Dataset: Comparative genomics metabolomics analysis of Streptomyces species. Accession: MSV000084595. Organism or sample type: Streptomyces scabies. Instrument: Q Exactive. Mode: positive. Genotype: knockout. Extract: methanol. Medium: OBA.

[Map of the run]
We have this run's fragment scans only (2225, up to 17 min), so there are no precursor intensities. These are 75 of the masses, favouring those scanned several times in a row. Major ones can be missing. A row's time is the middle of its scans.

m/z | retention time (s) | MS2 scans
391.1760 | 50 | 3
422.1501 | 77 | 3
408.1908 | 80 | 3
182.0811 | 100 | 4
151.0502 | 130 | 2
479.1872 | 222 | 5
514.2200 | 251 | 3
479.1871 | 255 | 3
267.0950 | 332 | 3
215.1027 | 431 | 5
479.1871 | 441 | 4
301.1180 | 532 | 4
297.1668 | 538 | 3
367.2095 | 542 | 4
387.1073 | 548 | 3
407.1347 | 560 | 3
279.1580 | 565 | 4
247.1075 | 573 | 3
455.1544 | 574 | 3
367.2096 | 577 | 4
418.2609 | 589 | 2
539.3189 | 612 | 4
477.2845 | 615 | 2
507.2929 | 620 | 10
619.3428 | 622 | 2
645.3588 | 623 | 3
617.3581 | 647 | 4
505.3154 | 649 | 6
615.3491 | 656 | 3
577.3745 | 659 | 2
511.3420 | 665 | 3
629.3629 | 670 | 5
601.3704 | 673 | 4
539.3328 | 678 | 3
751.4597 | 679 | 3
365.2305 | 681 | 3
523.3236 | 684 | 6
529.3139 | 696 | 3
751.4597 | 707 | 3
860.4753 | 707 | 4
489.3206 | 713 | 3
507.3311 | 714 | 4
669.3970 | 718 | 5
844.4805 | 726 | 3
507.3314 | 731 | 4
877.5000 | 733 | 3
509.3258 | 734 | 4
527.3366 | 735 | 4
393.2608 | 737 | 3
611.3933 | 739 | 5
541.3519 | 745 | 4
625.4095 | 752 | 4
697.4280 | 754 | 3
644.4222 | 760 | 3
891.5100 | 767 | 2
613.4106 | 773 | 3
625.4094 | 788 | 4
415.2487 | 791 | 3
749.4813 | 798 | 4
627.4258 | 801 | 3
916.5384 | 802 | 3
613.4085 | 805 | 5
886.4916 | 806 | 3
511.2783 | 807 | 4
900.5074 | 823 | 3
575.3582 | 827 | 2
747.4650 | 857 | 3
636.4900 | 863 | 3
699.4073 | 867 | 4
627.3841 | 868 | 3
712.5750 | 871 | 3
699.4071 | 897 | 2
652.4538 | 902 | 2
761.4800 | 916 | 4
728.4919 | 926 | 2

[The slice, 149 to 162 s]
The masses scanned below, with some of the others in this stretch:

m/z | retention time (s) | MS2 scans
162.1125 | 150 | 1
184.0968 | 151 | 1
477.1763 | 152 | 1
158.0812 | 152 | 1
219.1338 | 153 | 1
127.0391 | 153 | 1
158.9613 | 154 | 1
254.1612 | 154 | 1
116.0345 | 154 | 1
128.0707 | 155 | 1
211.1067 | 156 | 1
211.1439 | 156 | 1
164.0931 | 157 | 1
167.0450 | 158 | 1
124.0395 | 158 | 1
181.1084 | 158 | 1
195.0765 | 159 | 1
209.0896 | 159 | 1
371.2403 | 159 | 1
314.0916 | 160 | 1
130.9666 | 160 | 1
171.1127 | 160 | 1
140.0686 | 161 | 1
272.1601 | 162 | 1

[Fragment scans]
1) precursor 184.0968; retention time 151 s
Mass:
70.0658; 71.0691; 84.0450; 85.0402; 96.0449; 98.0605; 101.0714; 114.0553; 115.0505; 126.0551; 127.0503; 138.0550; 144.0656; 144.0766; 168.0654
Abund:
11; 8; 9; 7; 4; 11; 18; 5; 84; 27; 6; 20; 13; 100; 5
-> Composition C9H14NO3+; not identified further. Another ion of the same compound would help confirm this.

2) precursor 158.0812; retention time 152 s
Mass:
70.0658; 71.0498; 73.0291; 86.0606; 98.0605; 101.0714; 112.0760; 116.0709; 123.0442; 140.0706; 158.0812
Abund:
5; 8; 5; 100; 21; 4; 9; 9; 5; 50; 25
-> Composition C7H12NO3+; not identified further. Confidence 1.00.
Assigned peaks: 70.0658 C4H8N+ (loss of C3H4O3); 71.0498 C4H7O+ (loss of C3H5NO2); 73.0291 C3H5O2+ (loss of C4H7NO); 86.0606 C4H8NO+ (loss of C3H4O2); 98.0605 C5H8NO+ (loss of C2H4O2); 112.0760 C6H10NO+ (loss of CH2O2); 116.0709 C5H10NO2+ (loss of C2H2O); 123.0442 C7H7O2+ (loss of H2O + NH3); 140.0706 C7H10NO2+ (loss of H2O); 158.0812 precursor

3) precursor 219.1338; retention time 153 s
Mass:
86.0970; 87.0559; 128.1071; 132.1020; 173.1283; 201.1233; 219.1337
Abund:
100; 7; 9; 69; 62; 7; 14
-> Ion C9H19N2O4+, likely [M+H]+ of C9H18N2O4; structure open. Confidence 0.97. Class: Carboxylic acids and derivatives.
Assigned peaks: 86.0970 C5H12N+; 87.0559 C3H7N2O+; 128.1071 C7H14NO+ (loss of C2H5NO3); 132.1020 C6H14NO2+ (loss of C3H5NO2); 173.1283 C8H17N2O2+ (loss of CH2O2); 201.1233 C9H17N2O3+ (loss of H2O); 219.1337 precursor

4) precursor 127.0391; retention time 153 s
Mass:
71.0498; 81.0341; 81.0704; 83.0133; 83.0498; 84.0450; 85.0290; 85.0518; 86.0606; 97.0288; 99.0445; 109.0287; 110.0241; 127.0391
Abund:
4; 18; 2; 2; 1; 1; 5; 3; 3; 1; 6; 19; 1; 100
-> Composition C6H7O3+; not identified further. Confidence 1.00.
Assigned peaks: 71.0498 C4H7O+ (loss of C2O2); 81.0341 C5H5O+ (loss of CH2O2); 83.0133 C4H3O2+ (loss of C2H4O); 83.0498 C5H7O+ (loss of CO2); 85.0290 C4H5O2+ (loss of C2H2O); 97.0288 C5H5O2+ (loss of CH2O); 99.0445 C5H7O2+ (loss of CO); 109.0287 C6H5O2+ (loss of H2O); 127.0391 precursor

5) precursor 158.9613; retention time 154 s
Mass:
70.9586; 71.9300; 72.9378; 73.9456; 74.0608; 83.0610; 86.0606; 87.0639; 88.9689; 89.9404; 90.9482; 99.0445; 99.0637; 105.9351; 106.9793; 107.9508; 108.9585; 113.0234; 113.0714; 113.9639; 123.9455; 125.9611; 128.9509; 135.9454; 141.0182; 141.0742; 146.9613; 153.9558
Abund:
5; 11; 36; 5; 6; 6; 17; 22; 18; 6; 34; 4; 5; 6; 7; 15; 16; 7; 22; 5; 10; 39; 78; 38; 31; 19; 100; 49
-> Likely salt cluster ion. Confidence 0.80.

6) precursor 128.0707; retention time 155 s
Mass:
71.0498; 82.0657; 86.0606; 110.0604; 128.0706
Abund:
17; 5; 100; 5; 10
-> Composition C6H10NO2+; not identified further. A better scan would help confirm this. Confidence 0.97.
Assigned peaks: 71.0498 C4H7O+ (loss of C2H3NO); 82.0657 C5H8N+ (loss of CH2O2); 86.0606 C4H8NO+ (loss of C2H2O); 110.0604 C6H8NO+ (loss of H2O); 128.0706 precursor

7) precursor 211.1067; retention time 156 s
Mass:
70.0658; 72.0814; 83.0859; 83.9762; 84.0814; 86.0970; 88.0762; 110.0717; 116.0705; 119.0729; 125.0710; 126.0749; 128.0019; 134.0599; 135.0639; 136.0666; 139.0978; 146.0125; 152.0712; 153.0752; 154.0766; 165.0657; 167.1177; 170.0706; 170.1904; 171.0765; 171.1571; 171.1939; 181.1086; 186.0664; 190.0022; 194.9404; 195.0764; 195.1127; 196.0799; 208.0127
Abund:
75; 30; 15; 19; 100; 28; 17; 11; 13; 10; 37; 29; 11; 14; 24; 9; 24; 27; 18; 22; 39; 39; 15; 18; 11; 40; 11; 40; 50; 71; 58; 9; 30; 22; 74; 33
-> Losses from the precursor: CO2 to 167.1177, C2H6O to 165.0657. Small ions: 171.0765 C7H11N2O3+, 167.1177 C9H15N2O+, 165.0657 C8H9N2O2+, 152.0712 C8H10NO2+, 139.0978 C6H11N4+, 134.0599 C8H8NO+, 125.0710 C6H9N2O+, 116.0705 C5H10NO2+, 88.0762 C4H10NO+, 86.0970 C5H12N+, 84.0814 C5H10N+, 83.0859 C6H11+. Possible markers: 86.0970 (leucine or isoleucine immonium), 84.0814 (lysine or pipecolate immonium).

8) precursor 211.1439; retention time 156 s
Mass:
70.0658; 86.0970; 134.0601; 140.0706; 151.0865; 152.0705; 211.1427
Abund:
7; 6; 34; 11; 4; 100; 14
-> [M+H]+ of C11H18N2O2; a weak lead is Cyclo(proline-leucine), CC(C)CC1NC(=O)C2CCCN2C1=O or something close to it. Confidence 0.56. Class: Carboxylic acids and derivatives.
Possible structures for C11H18N2O2 [M+H]+ (probability): Cyclo(proline-leucine), CC(C)CC1NC(=O)C2CCCN2C1=O 0.36; something else 0.64
Assigned peaks: 70.0658 C4H8N+; 86.0970 C5H12N+; 134.0601 C8H8NO+; 140.0706 C7H10NO2+ (loss of C4H9N); 151.0865 C8H11N2O+ (loss of C3H8O); 152.0705 C8H10NO2+ (loss of C3H9N); 211.1427 precursor

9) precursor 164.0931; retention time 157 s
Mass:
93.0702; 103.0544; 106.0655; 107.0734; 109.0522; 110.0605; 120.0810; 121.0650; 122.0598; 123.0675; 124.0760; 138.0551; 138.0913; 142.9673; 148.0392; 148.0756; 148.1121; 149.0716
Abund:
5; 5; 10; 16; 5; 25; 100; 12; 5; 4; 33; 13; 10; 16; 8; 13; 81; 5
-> Composition C7H10N5+; not identified further. A better scan would help confirm this. Some main peaks are unassigned, so the spectrum may be mixed.

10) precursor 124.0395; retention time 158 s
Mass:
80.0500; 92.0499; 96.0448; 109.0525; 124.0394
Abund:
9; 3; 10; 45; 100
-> Best ion formula, uncertain: C6H6NO2+. A better scan would help confirm this.

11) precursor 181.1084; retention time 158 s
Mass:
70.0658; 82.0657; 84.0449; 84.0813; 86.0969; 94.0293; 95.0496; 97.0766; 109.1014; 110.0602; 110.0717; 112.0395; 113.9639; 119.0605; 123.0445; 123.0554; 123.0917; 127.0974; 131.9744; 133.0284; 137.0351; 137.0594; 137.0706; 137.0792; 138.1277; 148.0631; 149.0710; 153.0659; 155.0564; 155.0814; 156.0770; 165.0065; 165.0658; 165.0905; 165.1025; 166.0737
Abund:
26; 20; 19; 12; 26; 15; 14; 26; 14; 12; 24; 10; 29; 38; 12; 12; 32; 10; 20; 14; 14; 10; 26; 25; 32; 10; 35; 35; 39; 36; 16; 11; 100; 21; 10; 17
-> Composition C8H13N4O+; not identified further. A better scan would help confirm this. Some main peaks are unassigned, so the spectrum may be mixed.

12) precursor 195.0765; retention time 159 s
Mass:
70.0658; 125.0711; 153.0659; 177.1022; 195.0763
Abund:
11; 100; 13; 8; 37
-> Composition C9H11N2O3+; not identified further. Confidence 1.00.
Assigned peaks: 70.0658 C4H8N+; 125.0711 C6H9N2O+ (loss of C3H2O2); 153.0659 C7H9N2O2+ (loss of C2H2O); 195.0763 precursor

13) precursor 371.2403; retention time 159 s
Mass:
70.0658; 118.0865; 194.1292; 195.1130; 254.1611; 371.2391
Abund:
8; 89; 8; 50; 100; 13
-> [M+H]+ of C16H30N6O4; a weak lead is Arg-Val-Pro, CC(C)C(NC(=O)C(N)CCCN=C(N)N)C(=O)N1CCCC1C(=O)O or something close to it. Confidence 0.65. Class: Carboxylic acids and derivatives. A better scan would help confirm this.
Assigned peaks: 70.0658 C4H8N+; 118.0865 C5H12NO2+; 194.1292 C10H16N3O+; 195.1130 C10H15N2O2+; 254.1611 C11H20N5O2+; 371.2391 precursor

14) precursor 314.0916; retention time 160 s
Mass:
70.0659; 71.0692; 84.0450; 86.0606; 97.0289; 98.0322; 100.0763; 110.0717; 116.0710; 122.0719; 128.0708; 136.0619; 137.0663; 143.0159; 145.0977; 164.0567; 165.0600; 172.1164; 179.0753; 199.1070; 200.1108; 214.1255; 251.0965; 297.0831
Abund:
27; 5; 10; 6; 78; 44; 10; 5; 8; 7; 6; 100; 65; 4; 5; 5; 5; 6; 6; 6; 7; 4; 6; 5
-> [M+H]+ of C11H15N5O4S; a weak lead is 5'-Deoxy-5'-(methylsulfinyl)adenosine, C[S+]([O-])CC1OC(n2cnc3c(N)ncnc32)C(O)C1O or something close to it. Confidence 0.70. Class: 5'-deoxyribonucleosides.
Possible structures for C11H15N5O4S [M+H]+ (probability): 5'-Deoxy-5'-(methylsulfinyl)adenosine, C[S+]([O-])CC1OC(n2cnc3c(N)ncnc32)C(O)C1O 0.35; something else 0.65
Assigned peaks: 70.0659 C4H8N+; 84.0450 C4H6NO+; 86.0606 C4H8NO+; 97.0289 C5H5O2+; 100.0763 C5H10NO+; 110.0717 C5H8N3+; 116.0710 C5H10NO2+; 122.0719 C6H8N3+; 128.0708 C6H10NO2+; 136.0619 C5H6N5+; 143.0159 C6H7O2S+; 145.0977 C6H13N2O2+; 164.0567 C6H6N5O+

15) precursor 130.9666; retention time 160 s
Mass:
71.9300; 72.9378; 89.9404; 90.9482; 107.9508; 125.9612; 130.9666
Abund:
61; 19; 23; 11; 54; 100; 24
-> Likely inorganic or metal-containing ion. Confidence 0.80.

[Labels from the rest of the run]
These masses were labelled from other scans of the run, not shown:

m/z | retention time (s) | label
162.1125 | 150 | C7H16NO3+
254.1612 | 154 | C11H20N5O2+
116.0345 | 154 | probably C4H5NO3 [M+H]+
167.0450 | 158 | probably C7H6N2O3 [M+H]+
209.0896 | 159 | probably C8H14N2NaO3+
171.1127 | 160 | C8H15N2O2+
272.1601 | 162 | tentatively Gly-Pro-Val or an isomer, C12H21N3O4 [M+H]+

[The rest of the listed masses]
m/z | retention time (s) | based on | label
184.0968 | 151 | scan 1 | probably C9H14NO3+
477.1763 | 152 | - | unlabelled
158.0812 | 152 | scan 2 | C7H12NO3+
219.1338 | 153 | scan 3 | probably C9H18N2O4 [M+H]+
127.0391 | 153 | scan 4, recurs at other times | C6H7O3+ (perhaps background, or a peak's tail)
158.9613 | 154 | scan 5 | probably a salt cluster ion
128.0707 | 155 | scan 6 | probably C6H10NO2+
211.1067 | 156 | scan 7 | unlabelled
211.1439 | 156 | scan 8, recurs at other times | tentatively Cyclo(proline-leucine) or an isomer, C11H18N2O2 [M+H]+ (perhaps background, or a peak's tail)
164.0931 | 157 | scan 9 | probably C7H10N5+ (the spectrum may be mixed)
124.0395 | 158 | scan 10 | tentatively C6H6NO2+
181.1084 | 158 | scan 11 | probably C8H13N4O+ (the spectrum may be mixed)
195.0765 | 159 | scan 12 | C9H11N2O3+
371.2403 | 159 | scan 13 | tentatively Arg-Val-Pro or an isomer, C16H30N6O4 [M+H]+
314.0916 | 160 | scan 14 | tentatively 5'-Deoxy-5'-(methylsulfinyl)adenosine or an isomer, C11H15N5O4S [M+H]+
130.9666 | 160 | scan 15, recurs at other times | probably an inorganic or metal-containing ion (perhaps background, or a peak's tail)
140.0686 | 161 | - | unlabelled